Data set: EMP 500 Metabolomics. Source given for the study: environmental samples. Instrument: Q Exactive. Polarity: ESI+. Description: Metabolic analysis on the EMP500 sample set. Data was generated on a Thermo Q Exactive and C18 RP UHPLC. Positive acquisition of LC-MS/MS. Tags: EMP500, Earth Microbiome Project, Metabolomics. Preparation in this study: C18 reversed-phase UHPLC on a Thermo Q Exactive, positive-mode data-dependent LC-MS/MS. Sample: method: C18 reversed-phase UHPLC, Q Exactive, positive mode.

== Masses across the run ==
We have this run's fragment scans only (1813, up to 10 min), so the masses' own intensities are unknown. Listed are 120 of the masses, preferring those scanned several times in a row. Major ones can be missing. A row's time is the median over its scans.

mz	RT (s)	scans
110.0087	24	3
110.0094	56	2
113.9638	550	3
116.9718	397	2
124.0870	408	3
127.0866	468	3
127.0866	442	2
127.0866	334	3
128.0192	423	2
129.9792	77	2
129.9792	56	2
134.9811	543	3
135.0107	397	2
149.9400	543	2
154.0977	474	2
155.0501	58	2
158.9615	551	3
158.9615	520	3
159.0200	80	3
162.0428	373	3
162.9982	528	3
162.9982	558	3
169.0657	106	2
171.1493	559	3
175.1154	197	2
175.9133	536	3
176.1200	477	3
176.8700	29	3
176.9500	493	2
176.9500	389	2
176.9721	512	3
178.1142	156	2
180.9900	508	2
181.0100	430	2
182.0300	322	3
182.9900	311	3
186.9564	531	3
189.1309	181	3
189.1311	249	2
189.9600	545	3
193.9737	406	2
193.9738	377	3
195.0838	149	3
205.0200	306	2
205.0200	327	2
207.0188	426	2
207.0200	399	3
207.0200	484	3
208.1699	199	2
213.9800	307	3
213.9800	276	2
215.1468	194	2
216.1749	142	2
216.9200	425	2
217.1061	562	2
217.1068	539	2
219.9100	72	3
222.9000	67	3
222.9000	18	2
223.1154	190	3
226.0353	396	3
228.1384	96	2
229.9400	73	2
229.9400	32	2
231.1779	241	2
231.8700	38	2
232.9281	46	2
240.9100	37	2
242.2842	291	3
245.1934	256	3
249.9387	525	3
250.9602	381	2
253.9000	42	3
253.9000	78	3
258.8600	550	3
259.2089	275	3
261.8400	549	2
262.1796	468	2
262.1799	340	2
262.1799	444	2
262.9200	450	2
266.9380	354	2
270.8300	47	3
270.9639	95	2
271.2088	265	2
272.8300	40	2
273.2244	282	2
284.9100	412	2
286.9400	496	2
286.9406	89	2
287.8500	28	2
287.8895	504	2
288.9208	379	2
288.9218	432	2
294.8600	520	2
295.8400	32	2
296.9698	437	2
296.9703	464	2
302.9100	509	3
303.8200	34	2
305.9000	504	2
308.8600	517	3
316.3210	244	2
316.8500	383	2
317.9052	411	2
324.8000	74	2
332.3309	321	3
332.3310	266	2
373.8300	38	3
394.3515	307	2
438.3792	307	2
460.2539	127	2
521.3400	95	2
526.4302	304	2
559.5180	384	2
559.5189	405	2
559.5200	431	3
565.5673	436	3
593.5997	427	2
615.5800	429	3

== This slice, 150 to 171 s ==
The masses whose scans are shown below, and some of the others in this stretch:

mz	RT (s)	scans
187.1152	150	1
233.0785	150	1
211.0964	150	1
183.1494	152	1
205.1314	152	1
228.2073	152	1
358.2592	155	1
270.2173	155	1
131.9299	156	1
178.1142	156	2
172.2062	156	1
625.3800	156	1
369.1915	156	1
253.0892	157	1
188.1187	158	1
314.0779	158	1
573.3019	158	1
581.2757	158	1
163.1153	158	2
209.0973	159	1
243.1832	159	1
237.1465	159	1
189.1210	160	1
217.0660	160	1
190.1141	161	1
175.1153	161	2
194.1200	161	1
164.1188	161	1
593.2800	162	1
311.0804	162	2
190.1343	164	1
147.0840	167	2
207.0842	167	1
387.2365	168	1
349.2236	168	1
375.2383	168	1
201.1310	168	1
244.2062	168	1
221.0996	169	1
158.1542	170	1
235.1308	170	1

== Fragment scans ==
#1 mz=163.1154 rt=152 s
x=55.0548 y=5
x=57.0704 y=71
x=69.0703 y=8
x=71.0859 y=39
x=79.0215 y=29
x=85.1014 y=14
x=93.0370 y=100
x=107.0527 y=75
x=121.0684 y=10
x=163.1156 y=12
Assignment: Ion C8H19OS+, likely [M+H]+ of C8H18OS; structure open. Estimated probability 0.99.
Peaks: m/z 55.0548 C4H7+; m/z 57.0704 C4H9+; m/z 69.0703 C5H9+; m/z 71.0859 C5H11+ (C3H8OS lost); m/z 79.0215 C2H7OS+ (C6H12 lost); m/z 85.1014 C6H13+ (C2H6OS lost); m/z 93.0370 C3H9OS+ (C5H10 lost); m/z 107.0527 C4H11OS+ (C4H8 lost); m/z 121.0684 C5H13OS+ (C3H6 lost); m/z 163.1156 C8H19OS+ (precursor)

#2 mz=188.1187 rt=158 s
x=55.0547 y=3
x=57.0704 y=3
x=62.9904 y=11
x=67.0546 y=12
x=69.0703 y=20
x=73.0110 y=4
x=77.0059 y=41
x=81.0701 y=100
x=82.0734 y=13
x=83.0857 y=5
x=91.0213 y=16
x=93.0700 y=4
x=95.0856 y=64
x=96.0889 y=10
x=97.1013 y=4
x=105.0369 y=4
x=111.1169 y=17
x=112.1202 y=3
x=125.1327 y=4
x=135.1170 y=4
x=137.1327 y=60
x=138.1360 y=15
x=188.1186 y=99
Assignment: Best ion formula, uncertain: C11H14N3+. Estimated probability 0.58.
Peaks: m/z 67.0546 C5H7+; m/z 69.0703 C5H9+; m/z 81.0701 C6H9+; m/z 83.0857 C6H11+; m/z 95.0856 C7H11+ (C4H3N3 lost); m/z 188.1186 C11H14N3+ (precursor)

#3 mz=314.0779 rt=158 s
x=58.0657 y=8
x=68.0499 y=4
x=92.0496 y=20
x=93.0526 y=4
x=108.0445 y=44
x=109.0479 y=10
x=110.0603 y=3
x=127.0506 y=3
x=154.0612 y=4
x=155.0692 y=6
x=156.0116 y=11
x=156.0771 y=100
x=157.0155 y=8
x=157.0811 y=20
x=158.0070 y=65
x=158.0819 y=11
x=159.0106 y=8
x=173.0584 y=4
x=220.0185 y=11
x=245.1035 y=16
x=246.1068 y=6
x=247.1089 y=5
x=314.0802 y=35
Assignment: Not annotated.

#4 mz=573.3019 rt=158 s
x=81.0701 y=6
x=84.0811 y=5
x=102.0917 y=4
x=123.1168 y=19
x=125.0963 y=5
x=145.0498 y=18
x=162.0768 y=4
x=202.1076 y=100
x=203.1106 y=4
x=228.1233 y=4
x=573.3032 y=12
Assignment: Candidate ion formulas, none certain: C27H45N2O11+ 0.26.

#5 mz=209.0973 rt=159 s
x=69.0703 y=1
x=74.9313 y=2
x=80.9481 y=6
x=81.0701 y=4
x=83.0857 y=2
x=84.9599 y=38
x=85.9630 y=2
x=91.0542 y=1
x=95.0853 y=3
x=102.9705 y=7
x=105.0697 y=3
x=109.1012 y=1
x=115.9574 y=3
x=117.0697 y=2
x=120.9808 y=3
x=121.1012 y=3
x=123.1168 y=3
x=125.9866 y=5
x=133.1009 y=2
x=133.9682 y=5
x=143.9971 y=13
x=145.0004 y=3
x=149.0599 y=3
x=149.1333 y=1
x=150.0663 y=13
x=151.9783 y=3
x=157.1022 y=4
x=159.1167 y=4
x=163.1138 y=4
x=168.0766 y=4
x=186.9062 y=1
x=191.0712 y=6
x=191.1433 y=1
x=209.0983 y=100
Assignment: Composition C10H18NaOS+; not identified further. Another ion of the same compound would help confirm this.

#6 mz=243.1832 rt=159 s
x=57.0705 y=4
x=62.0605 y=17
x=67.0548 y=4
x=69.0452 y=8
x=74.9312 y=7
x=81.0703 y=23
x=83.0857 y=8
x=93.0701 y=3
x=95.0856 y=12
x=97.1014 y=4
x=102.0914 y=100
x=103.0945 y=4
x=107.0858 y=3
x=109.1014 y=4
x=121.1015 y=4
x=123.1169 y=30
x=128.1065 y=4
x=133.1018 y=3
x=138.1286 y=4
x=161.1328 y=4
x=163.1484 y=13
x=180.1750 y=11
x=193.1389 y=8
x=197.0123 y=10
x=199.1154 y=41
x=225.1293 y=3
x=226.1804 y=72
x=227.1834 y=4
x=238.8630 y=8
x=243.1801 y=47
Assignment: Unknown.

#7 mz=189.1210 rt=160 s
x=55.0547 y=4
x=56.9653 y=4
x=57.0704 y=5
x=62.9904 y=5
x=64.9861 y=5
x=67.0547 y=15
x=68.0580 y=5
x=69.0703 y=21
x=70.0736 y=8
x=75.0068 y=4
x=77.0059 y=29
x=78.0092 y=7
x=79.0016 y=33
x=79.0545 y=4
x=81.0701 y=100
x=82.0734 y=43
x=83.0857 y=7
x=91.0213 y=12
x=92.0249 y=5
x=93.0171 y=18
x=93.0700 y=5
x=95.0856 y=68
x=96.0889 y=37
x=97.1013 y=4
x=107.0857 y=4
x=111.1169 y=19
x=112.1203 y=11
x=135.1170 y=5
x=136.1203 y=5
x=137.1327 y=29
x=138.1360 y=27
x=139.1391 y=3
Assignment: Not annotated.

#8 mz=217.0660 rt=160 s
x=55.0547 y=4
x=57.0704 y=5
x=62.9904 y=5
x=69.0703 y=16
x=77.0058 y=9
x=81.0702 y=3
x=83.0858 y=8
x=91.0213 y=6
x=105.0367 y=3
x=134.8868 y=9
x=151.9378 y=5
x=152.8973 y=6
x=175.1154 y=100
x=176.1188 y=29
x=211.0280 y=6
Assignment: Composition C11H14NaOS+; not identified further. Another ion of the same compound would help confirm this. Some main peaks are unassigned, so the spectrum may be mixed.

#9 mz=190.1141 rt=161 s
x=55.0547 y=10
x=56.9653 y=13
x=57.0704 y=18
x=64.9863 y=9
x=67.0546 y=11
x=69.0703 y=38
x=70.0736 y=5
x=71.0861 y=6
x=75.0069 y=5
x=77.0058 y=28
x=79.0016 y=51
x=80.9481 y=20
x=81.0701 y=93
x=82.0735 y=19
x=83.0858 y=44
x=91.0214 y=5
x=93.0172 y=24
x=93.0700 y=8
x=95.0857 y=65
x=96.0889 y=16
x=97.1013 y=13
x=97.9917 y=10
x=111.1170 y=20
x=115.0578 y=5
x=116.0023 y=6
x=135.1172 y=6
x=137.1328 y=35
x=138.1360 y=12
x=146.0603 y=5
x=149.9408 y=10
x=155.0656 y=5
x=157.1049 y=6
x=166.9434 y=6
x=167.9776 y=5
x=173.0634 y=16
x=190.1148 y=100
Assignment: Unknown.

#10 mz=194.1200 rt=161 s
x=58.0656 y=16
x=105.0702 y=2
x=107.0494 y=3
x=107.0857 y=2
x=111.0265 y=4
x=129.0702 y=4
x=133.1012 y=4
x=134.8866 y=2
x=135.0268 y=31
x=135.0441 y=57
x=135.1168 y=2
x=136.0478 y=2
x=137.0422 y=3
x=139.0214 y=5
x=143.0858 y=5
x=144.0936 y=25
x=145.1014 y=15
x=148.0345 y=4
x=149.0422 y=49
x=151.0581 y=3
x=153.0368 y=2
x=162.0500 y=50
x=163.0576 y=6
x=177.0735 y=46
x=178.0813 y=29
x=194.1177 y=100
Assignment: Unassigned.

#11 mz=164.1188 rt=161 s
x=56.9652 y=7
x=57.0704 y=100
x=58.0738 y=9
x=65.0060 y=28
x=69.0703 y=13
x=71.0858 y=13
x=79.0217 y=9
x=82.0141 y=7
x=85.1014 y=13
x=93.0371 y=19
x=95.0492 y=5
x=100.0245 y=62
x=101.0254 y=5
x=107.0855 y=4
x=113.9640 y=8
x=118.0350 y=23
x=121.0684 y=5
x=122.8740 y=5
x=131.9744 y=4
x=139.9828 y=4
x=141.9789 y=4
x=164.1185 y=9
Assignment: Best ion formula, uncertain: C9H14N3+. A better scan would help confirm this.

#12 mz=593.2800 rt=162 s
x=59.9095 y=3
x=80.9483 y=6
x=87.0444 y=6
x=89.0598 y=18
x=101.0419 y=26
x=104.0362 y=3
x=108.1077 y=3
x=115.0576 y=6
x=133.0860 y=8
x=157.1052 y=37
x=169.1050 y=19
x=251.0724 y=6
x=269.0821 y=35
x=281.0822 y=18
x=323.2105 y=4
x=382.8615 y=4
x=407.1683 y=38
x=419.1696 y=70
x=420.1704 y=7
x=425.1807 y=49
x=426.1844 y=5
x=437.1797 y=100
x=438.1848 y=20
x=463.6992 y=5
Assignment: Not annotated.

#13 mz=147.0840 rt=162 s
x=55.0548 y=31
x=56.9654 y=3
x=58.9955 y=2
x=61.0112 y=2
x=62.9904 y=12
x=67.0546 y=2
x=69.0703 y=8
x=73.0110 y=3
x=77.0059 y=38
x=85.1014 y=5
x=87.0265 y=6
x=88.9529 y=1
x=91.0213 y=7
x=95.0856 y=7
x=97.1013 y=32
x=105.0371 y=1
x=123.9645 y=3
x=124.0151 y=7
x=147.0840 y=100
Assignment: Ion C7H15OS+, likely [M+H]+ of C7H14OS; structure open. Estimated probability 0.85.
Peaks: m/z 55.0548 C4H7+ (C3H8OS lost); m/z 58.9955 C2H3S+ (C5H12O lost); m/z 61.0112 C2H5S+ (C5H10O lost); m/z 62.9904 CH3OS+ (C6H12 lost); m/z 67.0546 C5H7+; m/z 69.0703 C5H9+ (C2H6OS lost); m/z 73.0110 C3H5S+ (C4H10O lost); m/z 77.0059 C2H5OS+ (C5H10 lost); m/z 85.1014 C6H13+ (CH2OS lost); m/z 87.0265 C4H7S+ (C3H8O lost); m/z 91.0213 C3H7OS+ (C4H8 lost); m/z 95.0856 C7H11+; m/z 97.1013 C7H13+ (H2OS lost); m/z 147.0840 C7H15OS+ (precursor)

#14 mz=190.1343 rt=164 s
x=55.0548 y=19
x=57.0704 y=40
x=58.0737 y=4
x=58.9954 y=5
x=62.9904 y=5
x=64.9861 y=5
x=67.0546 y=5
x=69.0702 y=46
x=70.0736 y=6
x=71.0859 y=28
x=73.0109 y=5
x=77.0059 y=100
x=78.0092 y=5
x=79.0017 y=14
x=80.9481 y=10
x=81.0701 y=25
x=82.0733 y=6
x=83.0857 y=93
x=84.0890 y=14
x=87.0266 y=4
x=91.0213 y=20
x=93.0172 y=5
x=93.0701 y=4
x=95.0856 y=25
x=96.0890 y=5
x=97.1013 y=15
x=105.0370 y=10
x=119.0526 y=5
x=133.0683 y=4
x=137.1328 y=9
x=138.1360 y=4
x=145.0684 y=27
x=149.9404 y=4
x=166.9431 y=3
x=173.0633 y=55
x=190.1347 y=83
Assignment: Best ion formula, uncertain: C11H16N3+. Estimated probability 0.56.
Peaks: m/z 55.0548 C4H7+; m/z 57.0704 C4H9+; m/z 67.0546 C5H7+; m/z 69.0702 C5H9+; m/z 71.0859 C5H11+; m/z 81.0701 C6H9+; m/z 83.0857 C6H11+; m/z 95.0856 C7H11+ (C4H5N3 lost); m/z 97.1013 C7H13+ (C4H3N3 lost); m/z 190.1347 C11H16N3+ (precursor)

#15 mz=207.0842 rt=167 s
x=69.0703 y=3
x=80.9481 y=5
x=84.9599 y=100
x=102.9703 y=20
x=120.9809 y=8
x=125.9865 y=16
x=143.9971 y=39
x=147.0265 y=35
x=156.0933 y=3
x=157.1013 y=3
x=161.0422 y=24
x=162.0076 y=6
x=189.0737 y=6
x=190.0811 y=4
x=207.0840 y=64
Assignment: Composition C12H15OS+; not identified further. A better scan would help confirm this. Some main peaks are unassigned, so the spectrum may be mixed.

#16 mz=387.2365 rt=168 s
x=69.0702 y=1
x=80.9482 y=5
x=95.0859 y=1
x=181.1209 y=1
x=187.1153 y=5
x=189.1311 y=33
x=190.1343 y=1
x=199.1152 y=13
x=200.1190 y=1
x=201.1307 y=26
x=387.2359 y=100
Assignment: Best ion formula, uncertain: C20H35O7+. Another ion of the same compound would help confirm this.

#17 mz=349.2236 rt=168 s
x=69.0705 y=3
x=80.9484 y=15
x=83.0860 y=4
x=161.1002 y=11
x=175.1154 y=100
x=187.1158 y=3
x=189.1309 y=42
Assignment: Composition C18H37O2S2+; not identified further. Another ion of the same compound would help confirm this. Estimated probability 0.90.
Peaks: m/z 161.1002 C8H17OS+; m/z 175.1154 C9H19OS+; m/z 189.1309 C10H21OS+

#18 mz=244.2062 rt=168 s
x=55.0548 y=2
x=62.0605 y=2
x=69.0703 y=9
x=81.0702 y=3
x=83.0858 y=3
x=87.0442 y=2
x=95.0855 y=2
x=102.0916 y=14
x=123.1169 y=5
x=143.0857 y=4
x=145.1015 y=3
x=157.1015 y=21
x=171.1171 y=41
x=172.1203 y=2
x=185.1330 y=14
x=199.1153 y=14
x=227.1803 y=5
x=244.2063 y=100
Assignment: Composition C17H26N+; not identified further. Estimated probability 0.99.
Peaks: m/z 55.0548 C4H7+; m/z 69.0703 C5H9+; m/z 81.0702 C6H9+; m/z 83.0858 C6H11+; m/z 95.0855 C7H11+; m/z 123.1169 C9H15+; m/z 143.0857 C11H11+; m/z 145.1015 C11H13+ (C6H13N lost); m/z 157.1015 C12H13+ (C5H13N lost); m/z 171.1171 C13H15+ (C4H11N lost); m/z 185.1330 C14H17+ (C3H9N lost); m/z 227.1803 C17H23+ (NH3 lost); m/z 244.2063 C17H26N+ (precursor)

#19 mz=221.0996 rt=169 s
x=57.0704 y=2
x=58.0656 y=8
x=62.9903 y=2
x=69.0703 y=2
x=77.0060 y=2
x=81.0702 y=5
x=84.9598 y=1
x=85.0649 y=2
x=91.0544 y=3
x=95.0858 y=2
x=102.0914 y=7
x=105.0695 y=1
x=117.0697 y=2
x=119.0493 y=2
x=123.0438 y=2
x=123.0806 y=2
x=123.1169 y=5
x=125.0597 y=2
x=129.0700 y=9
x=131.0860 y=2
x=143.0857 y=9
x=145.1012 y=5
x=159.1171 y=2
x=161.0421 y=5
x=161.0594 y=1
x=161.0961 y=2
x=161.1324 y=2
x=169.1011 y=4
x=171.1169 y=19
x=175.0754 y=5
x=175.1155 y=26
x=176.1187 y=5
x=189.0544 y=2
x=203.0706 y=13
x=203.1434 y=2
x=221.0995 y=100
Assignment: Composition C13H17OS+; not identified further. A better scan would help confirm this.

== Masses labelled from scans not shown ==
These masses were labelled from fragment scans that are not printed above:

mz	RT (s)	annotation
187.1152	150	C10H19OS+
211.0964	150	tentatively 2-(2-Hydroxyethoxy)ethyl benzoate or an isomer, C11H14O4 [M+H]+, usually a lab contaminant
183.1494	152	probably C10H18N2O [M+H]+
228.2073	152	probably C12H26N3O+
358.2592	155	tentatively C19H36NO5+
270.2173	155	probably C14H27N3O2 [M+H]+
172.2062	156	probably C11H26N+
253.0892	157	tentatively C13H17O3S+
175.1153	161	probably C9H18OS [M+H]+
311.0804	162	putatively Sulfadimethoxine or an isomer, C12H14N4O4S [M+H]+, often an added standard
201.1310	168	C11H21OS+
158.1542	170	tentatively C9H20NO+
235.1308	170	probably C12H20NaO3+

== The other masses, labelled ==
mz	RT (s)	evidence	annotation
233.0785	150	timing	probably [M+Na]+ of the molecule that gives 211.0964 (tentatively 2-(2-Hydroxyethoxy)ethyl benzoate or an isomer), usually a lab contaminant
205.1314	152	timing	probably [M+Na]+ of the molecule that gives 183.1494 (C10H18N2O)
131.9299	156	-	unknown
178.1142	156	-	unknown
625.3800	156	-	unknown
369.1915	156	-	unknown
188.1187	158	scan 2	tentatively C11H14N3+
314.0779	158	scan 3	unknown
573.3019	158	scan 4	unknown
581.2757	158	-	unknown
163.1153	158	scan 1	probably C8H18OS [M+H]+
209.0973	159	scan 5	probably C10H18NaOS+
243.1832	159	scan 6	unknown
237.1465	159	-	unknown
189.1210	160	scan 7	unknown
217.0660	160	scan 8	probably C11H14NaOS+ (the spectrum may be mixed)
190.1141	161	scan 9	unknown
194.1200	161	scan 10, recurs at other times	unknown (perhaps background, or a peak's tail)
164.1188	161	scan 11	tentatively C9H14N3+
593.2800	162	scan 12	unknown
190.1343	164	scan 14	tentatively C11H16N3+
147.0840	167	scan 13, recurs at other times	probably C7H14OS [M+H]+ (perhaps background, or a peak's tail)
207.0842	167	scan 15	probably C12H15OS+ (the spectrum may be mixed)
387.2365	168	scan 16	tentatively C20H35O7+
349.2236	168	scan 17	probably C18H37O2S2+
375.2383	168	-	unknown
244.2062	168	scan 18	C17H26N+
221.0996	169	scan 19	probably C13H17OS+

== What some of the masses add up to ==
- At 150 s, 2 masses probably come from one molecule, tentatively 2-(2-Hydroxyethoxy)ethyl benzoate or an isomer (C11H14O4), usually a lab contaminant: 211.0964 [M+H]+ and 233.0785 [M+Na]+.
- At 152 s, 2 masses probably come from one molecule, C10H18N2O: 183.1494 [M+H]+ and 205.1314 [M+Na]+.